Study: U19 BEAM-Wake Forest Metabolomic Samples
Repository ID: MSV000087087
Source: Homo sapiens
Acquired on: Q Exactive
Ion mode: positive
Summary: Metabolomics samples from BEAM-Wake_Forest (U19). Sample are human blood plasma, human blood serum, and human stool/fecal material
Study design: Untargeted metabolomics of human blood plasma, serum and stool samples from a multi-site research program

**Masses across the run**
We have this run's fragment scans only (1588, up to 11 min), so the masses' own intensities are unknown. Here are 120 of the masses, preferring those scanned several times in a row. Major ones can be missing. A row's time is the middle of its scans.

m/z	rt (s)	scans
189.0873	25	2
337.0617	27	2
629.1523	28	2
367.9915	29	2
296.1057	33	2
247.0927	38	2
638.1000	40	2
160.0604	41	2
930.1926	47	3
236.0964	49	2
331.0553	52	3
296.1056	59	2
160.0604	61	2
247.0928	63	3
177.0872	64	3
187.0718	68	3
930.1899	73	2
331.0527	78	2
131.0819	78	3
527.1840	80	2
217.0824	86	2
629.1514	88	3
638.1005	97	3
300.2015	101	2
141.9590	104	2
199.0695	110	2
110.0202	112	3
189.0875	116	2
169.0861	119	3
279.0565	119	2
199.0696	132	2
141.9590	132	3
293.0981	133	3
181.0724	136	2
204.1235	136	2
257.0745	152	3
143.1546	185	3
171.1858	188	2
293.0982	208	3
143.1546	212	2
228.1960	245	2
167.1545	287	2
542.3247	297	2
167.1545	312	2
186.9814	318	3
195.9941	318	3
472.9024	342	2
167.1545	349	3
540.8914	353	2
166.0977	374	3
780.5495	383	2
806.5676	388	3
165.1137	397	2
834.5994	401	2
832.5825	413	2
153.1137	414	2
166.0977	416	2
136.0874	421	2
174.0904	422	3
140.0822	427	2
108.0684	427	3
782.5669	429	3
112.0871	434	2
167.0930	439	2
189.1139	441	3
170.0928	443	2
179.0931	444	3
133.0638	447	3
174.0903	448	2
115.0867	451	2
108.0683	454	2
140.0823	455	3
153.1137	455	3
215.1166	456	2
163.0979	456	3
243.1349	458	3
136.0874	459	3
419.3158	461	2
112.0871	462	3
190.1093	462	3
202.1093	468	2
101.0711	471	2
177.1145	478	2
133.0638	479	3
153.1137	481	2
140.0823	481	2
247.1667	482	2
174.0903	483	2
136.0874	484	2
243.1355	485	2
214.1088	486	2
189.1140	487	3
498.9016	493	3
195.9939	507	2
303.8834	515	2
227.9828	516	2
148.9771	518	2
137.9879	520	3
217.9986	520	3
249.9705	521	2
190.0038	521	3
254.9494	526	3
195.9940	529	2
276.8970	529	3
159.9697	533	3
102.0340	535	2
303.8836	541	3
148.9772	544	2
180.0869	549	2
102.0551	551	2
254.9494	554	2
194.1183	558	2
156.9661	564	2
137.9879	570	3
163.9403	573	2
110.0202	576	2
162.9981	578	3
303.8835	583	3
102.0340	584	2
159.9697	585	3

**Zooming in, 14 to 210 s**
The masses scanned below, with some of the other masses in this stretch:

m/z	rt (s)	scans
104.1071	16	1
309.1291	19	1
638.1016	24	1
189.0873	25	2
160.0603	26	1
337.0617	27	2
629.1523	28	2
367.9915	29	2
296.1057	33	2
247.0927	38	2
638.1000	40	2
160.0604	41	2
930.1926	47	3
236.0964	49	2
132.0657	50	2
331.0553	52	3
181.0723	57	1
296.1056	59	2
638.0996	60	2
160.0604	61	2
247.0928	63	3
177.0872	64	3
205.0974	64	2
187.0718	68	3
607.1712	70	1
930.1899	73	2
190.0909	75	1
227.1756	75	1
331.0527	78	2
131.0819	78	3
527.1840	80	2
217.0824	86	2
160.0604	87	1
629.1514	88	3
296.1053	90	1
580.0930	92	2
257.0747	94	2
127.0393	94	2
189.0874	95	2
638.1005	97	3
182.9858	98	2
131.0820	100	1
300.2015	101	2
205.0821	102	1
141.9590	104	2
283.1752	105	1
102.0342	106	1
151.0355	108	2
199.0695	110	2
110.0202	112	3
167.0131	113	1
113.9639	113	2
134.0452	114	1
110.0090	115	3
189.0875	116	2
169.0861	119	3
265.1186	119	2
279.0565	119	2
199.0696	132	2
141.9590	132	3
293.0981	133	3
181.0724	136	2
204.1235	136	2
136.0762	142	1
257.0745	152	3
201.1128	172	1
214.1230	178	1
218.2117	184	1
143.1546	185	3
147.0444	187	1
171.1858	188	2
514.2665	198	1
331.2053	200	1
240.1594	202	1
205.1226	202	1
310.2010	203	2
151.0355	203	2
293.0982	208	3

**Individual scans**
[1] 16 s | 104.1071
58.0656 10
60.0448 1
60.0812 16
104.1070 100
The ion is C5H14NO+. Confidence 1.00. Class: Organonitrogen compounds.
Peak formulas, by exact mass:
  58.0656: C3H8N+
  60.0448: C2H6NO+
  60.0812: C3H10N+
  104.1070: precursor

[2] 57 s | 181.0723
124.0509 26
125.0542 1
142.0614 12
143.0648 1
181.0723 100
Likely formula C7H8N4O2 ([M+H]+, ion C7H9N4O2+). Confidence 0.98.
Peak formulas, by exact mass:
  124.0509: C5H6N3O+
  142.0614: C5H8N3O2+
  181.0723: precursor
Structure candidates for C7H8N4O2 [M+H]+, most likely first:
  Theophylline, Cn1c(=O)c2[nH]cnc2n(C)c1=O: 44%
  Paraxanthine, Cn1c(O)nc2ncn(C)c2c1=O: 9%
  Cn1c2ncnc-2c(O)n(C)c1=O: 6%
  something else: 41%

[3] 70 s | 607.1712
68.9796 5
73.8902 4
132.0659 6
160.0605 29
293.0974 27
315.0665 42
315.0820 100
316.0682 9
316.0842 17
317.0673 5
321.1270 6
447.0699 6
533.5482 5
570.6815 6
Likely EDTA, O=C(O)CN(CCN(CC(=O)O)CC(=O)O)CC(=O)O (C10H16N2O8, [2M+Na]+). This ion alone may not settle the call. Confidence 0.71.
Peak formulas, by exact mass:
  132.0659: C5H10NO3+
  160.0605: C6H10NO4+
  293.0974: C10H17N2O8+
  315.0820: C12H15N2O8+
  317.0673: C17H9N4O3+
  321.1270: C10H22N2NaO8+
  447.0699: C10H20N2NaO16+

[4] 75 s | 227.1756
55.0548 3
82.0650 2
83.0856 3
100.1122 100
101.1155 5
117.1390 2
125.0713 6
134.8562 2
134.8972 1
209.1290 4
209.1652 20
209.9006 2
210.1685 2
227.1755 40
The ion is C12H23N2O2+. Confidence 1.00.
Peak formulas, by exact mass:
  100.1122: C6H14N+
  125.0713: C6H9N2O+
  209.1652: C12H21N2O+
  227.1755: precursor

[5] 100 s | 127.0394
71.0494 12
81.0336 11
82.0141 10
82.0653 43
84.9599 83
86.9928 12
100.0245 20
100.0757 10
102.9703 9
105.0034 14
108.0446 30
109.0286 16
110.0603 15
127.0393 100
Tentative composition C6H7O3+. A better scan would help confirm this. Some main peaks are unassigned, so the spectrum may be mixed.

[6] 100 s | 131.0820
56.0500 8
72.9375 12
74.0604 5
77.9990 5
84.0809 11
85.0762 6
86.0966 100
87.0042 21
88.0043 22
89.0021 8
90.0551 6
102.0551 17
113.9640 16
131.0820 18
The ion is C5H11N2O2+. A better scan would help confirm this. Some main peaks are unassigned, so the spectrum may be mixed.

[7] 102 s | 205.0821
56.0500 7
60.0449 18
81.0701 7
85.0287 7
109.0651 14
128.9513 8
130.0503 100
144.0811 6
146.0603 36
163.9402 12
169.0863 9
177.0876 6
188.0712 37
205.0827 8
Tentative composition C7H13N2O5+. Confidence 0.59. Class: Carboxylic acids and derivatives.
Peak formulas, by exact mass:
  56.0500: C3H6N+
  60.0449: C2H6NO+
  81.0701: C6H9+
  85.0287: C4H5O2+
  130.0503: C5H8NO3+
  177.0876: C6H13N2O4+
  205.0827: precursor

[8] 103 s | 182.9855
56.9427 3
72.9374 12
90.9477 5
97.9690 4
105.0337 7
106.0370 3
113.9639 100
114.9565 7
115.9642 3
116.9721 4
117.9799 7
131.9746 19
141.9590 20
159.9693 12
Reads as inorganic or metal-containing ion. Confidence 0.80.

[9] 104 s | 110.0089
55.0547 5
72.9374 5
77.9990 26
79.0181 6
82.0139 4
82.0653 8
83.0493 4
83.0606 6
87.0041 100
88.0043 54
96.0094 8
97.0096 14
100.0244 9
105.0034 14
Probably not a sample metabolite as such: magnesium adduct ion, MgC3H4NO2+. A better scan would help confirm this. Confidence 0.92.

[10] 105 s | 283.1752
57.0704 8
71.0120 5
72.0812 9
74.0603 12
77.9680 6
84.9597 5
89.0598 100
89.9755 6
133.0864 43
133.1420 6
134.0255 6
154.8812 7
Likely Hexaethylene glycol, OCCOCCOCCOCCOCCOCCO (C12H26O7, [M+H]+). A better scan would help confirm this. Confidence 0.83.
Peak formulas, by exact mass:
  57.0704: C4H9+
  71.0120: C3H3O2+
  89.0598: C4H9O2+
  133.0864: C6H13O3+
Structure candidates for C12H26O7 [M+H]+, most likely first:
  Hexaethylene glycol, OCCOCCOCCOCCOCCOCCO: 83%
  something else: 17%

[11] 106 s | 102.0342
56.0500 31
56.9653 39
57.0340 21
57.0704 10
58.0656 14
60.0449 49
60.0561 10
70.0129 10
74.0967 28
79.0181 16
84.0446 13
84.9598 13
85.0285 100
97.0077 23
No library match. No formula scored well.

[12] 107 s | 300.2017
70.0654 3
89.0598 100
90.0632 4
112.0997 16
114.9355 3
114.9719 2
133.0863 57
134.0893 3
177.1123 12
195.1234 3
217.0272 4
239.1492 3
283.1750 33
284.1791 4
Appears at about the same time as scan 10, and the two masses fit one molecule, C12H26O7, as [M+H]+ there and [M+NH4]+ here. [M+NH4]+ of C12H26O7; best candidate, uncertain: Hexaethylene glycol, OCCOCCOCCOCCOCCOCCO. Confidence 0.66. Class: Organooxygen compounds.
Peak formulas, by exact mass:
  89.0598: C4H9O2+
  133.0863: C6H13O3+
  283.1750: C12H27O7+
Structure candidates for C12H26O7 [M+NH4]+, most likely first:
  Hexaethylene glycol, OCCOCCOCCOCCOCCOCCO: 66%
  something else: 34%

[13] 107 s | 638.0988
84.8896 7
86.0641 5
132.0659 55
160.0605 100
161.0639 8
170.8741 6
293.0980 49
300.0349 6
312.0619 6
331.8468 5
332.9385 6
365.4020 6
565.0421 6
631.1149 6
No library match. No formula scored well. Small ions: 160.0605 C6H10NO4+, 132.0659 C5H10NO3+.

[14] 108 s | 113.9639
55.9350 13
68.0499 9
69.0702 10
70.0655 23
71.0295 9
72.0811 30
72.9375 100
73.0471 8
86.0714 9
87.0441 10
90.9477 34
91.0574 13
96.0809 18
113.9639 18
Probably not a sample metabolite as such: iron adduct ion, FeC2H4NO+. Confidence 0.97.

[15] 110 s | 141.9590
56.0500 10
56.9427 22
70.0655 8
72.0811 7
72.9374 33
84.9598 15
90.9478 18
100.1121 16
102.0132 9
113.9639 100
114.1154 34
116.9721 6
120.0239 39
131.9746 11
Reads as inorganic or metal-containing ion. Confidence 0.80.

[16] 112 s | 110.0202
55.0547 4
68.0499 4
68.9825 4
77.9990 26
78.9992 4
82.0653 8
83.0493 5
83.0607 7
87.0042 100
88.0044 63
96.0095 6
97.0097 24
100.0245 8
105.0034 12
Reads as inorganic or metal-containing ion. Confidence 0.91.

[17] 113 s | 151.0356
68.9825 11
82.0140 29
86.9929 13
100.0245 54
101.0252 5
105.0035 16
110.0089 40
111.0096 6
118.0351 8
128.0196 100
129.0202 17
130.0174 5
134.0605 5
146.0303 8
Probably not a sample metabolite as such: magnesium adduct ion, MgC5H7N2O2+. Confidence 0.79.

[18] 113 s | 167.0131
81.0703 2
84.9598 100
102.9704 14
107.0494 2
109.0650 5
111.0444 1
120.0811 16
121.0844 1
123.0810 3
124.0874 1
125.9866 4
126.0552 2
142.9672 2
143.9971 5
Probably not a sample metabolite as such: calcium adduct ion, CaC5H7N2O2+. Confidence 0.86.

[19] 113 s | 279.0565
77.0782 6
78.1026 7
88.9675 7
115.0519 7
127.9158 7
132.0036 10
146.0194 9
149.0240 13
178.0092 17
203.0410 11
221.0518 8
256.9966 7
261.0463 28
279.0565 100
Likely formula C14H12N2OS ([M+Na]+, ion C14H12N2NaOS+). This ion alone may not settle the call. Confidence 0.71.
Peak formulas, by exact mass:
  146.0194: C9H6S+•
  203.0410: C11H9NOS+•
  261.0463: C14H10N2NaS+
  279.0565: precursor

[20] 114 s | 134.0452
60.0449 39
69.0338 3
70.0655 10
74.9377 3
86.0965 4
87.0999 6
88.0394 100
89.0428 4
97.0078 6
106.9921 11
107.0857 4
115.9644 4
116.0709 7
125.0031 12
Likely Iminodiacetic acid, O=C(O)CNCC(=O)O (C4H7NO4, [M+H]+). Confidence 0.80. Class: Carboxylic acids and derivatives.
Peak formulas, by exact mass:
  60.0449: C2H6NO+
  88.0394: C3H6NO2+
Structure candidates for C4H7NO4 [M+H]+, most likely first:
  Iminodiacetic acid, O=C(O)CNCC(=O)O: 80%
  something else: 20%

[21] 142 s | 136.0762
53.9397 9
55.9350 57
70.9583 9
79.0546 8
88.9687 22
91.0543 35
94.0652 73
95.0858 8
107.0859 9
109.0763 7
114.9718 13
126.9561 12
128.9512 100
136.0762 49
Tentative composition C8H10NO+. May be an in-source fragment.

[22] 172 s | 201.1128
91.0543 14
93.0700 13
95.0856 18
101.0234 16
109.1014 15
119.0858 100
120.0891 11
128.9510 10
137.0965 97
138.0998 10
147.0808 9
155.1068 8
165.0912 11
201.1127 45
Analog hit: Azelaic acid | O=C(O)CCCCCCCC(=O)O | [M+H]+ | delta +12.0000 | +C. 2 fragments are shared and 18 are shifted. That gives C10H16O4 ([M+H]+). The scaffold is a hypothesis.
Peak formulas, by exact mass:
  91.0543: C7H7+
  93.0700: C7H9+
  95.0856: C7H11+
  109.1014: C8H13+
  119.0858: C9H11+
  137.0965: C9H13O+
  147.0808: C10H11O+
  155.1068: C9H15O2+
  165.0912: C10H13O2+
  201.1127: precursor

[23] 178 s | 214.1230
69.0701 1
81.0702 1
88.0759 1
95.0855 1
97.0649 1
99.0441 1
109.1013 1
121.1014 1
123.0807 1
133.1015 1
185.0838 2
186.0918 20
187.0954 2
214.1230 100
Tentative composition C14H16NO+. Confidence 0.66.
Peak formulas, by exact mass:
  95.0855: C7H11+
  97.0649: C6H9O+
  109.1013: C8H13+
  121.1014: C9H13+
  123.0807: C8H11O+
  186.0918: C12H12NO+
  214.1230: precursor

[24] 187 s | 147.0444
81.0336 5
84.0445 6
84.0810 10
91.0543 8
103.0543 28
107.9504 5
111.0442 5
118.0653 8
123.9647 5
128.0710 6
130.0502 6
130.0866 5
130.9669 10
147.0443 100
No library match. No formula scored well. Neutral losses: CO2 to 103.0543. Small ions: 103.0543 C8H7+, 91.0543 C7H7+, 84.0810 C5H10N+, 84.0445 C4H6NO+, 81.0336 C5H5O+. Commonly read as 91.0543 (benzyl or tropylium), 84.0810 (lysine or pipecolate immonium), 84.0445 (glutamate or glutamine fragment), though other structures fit.

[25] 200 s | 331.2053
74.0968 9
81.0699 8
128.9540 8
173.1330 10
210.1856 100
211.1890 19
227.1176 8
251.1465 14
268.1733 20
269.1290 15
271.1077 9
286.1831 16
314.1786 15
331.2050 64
The ion is C16H31N2O3S+. Confidence 0.94. Class: Carboxylic acids and derivatives.
Peak formulas, by exact mass:
  74.0968: C4H12N+
  81.0699: C6H9+
  173.1330: C13H17+
  210.1856: C13H24NO+
  251.1465: C15H23OS+
  268.1733: C15H26NOS+
  286.1831: C15H28NO2S+
  314.1786: C16H28NO3S+
  331.2050: precursor

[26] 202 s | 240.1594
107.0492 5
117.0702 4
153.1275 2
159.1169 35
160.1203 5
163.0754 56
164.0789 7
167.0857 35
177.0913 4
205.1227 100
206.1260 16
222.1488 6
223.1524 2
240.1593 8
Likely 2-Hydroxyibuprofen, CC(C(=O)O)c1ccc(CC(C)(C)O)cc1 (C13H18O3, [M+NH4]+). Confidence 0.81. Class: Phenylpropanoic acids.
Peak formulas, by exact mass:
  107.0492: C7H7O+
  117.0702: C9H9+
  159.1169: C12H15+
  163.0754: C10H11O2+
  205.1227: C13H17O2+
  222.1488: C13H20NO2+
  240.1593: precursor
Structure candidates for C13H18O3 [M+NH4]+, most likely first:
  2-Hydroxyibuprofen, CC(C(=O)O)c1ccc(CC(C)(C)O)cc1: 81%
  something else: 19%

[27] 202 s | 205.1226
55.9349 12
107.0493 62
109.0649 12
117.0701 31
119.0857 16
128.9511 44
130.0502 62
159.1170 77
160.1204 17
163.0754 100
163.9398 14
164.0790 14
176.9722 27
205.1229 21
Elutes with scan 26, and together they fit one molecule, C13H18O3, as [M+NH4]+ there and [M+H-H2O]+ here. That would make the ion C13H17O2+.
Peak formulas, by exact mass:
  107.0493: C7H7O+
  109.0649: C7H9O+
  117.0701: C9H9+
  119.0857: C9H11+
  159.1170: C12H15+
  163.0754: C10H11O2+
  205.1229: precursor
Structure candidates, most likely first:
  2-Hydroxyibuprofen, CC(C(=O)O)c1ccc(CC(C)(C)O)cc1 as [M+H-H2O]+: 49%
  2-[4-(2-methylprop-2-enyl)phenyl]propanoic acid, C=C(C)Cc1ccc(C(C)C(=O)O)cc1 as [M+H]+: 8%
  2-(4-but-2-enylphenyl)propanoic acid, CC=CCc1ccc(C(C)C(=O)O)cc1 as [M+H]+: 5%
  something else: 38%

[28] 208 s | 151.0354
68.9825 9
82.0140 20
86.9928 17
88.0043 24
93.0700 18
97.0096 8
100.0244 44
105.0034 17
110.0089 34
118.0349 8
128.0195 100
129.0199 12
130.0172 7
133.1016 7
Probably not a sample metabolite as such: magnesium adduct ion, MgC5H7N2O2+. Confidence 0.79.

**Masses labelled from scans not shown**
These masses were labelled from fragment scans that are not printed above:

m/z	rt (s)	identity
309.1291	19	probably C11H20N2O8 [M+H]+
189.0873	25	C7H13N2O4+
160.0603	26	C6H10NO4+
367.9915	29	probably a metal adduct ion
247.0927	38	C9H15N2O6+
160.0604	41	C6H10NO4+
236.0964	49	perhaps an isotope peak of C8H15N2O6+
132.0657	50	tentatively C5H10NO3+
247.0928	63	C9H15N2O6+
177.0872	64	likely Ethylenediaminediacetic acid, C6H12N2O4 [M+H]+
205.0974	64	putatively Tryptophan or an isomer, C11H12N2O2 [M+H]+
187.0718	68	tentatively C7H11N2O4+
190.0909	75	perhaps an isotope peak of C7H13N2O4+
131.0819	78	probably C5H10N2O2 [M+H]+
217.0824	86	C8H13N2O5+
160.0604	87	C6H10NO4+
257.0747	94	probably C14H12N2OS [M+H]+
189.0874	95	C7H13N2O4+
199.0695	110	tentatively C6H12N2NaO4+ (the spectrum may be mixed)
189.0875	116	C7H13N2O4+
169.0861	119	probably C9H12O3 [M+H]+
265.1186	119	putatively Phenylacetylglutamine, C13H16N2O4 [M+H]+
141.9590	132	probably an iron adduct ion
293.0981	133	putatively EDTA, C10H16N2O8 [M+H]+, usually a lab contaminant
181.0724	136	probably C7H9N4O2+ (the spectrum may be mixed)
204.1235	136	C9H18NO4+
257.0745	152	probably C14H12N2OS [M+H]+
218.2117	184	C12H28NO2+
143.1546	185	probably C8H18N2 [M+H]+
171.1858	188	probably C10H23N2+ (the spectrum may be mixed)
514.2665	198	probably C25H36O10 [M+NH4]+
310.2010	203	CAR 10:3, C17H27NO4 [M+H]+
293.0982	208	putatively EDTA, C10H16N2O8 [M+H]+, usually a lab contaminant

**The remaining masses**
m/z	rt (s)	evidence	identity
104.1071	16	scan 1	C5H14NO+
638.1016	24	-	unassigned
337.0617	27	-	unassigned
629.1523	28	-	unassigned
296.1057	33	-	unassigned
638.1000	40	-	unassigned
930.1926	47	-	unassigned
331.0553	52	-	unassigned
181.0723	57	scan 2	probably C7H8N4O2 [M+H]+
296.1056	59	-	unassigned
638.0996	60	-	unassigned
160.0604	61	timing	probably [M+H-NH3]+ of the molecule that gives 177.0872 (likely Ethylenediaminediacetic acid)
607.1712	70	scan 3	likely EDTA, C10H16N2O8 [2M+Na]+, usually a lab contaminant
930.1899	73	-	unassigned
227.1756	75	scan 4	C12H23N2O2+
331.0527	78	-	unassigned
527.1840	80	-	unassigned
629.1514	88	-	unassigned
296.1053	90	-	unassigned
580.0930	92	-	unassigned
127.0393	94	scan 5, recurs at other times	tentatively C6H7O3+ (the spectrum may be mixed) (perhaps background, or a peak's tail)
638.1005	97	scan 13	unassigned
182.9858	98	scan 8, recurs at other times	probably an inorganic or metal-containing ion (perhaps background, or a peak's tail)
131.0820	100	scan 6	probably C5H11N2O2+ (the spectrum may be mixed)
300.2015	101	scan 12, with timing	probably [M+NH4]+ of the molecule that gives 283.1752 (likely Hexaethylene glycol), usually a lab contaminant
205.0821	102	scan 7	tentatively C7H13N2O5+
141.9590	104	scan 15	probably an inorganic or metal-containing ion
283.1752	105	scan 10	likely Hexaethylene glycol, C12H26O7 [M+H]+, usually a lab contaminant
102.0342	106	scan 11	unassigned
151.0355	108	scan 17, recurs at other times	probably a magnesium adduct ion (perhaps background, or a peak's tail)
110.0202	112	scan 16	probably an inorganic or metal-containing ion
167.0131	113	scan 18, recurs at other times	probably a calcium adduct ion (perhaps background, or a peak's tail)
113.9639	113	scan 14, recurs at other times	probably an iron adduct ion (perhaps background, or a peak's tail)
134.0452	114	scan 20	likely Iminodiacetic acid, C4H7NO4 [M+H]+
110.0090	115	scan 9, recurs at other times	probably a magnesium adduct ion (perhaps background, or a peak's tail)
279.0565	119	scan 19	probably C14H12N2OS [M+Na]+
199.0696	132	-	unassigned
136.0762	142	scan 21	tentatively C8H10NO+
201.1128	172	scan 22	probably C10H16O4 [M+H]+
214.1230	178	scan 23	tentatively C14H16NO+
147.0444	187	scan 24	unassigned
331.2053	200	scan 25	C16H31N2O3S+
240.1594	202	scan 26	likely 2-Hydroxyibuprofen, C13H18O3 [M+NH4]+
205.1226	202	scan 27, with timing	probably [M+H-H2O]+ of the molecule that gives 240.1594 (likely 2-Hydroxyibuprofen)
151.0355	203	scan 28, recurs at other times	probably a magnesium adduct ion (perhaps background, or a peak's tail)

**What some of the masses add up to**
- At 64 s, 2 masses probably come from one molecule, likely Ethylenediaminediacetic acid (C6H12N2O4): 177.0872 [M+H]+ and 160.0604 [M+H-NH3]+.
- At 105 s, 2 masses probably come from one molecule, likely Hexaethylene glycol (C12H26O7), usually a lab contaminant: 283.1752 [M+H]+ and 300.2015 [M+NH4]+.
- At 202 s, 2 masses probably come from one molecule, likely 2-Hydroxyibuprofen (C13H18O3): 240.1594 [M+NH4]+ and 205.1226 [M+H-H2O]+.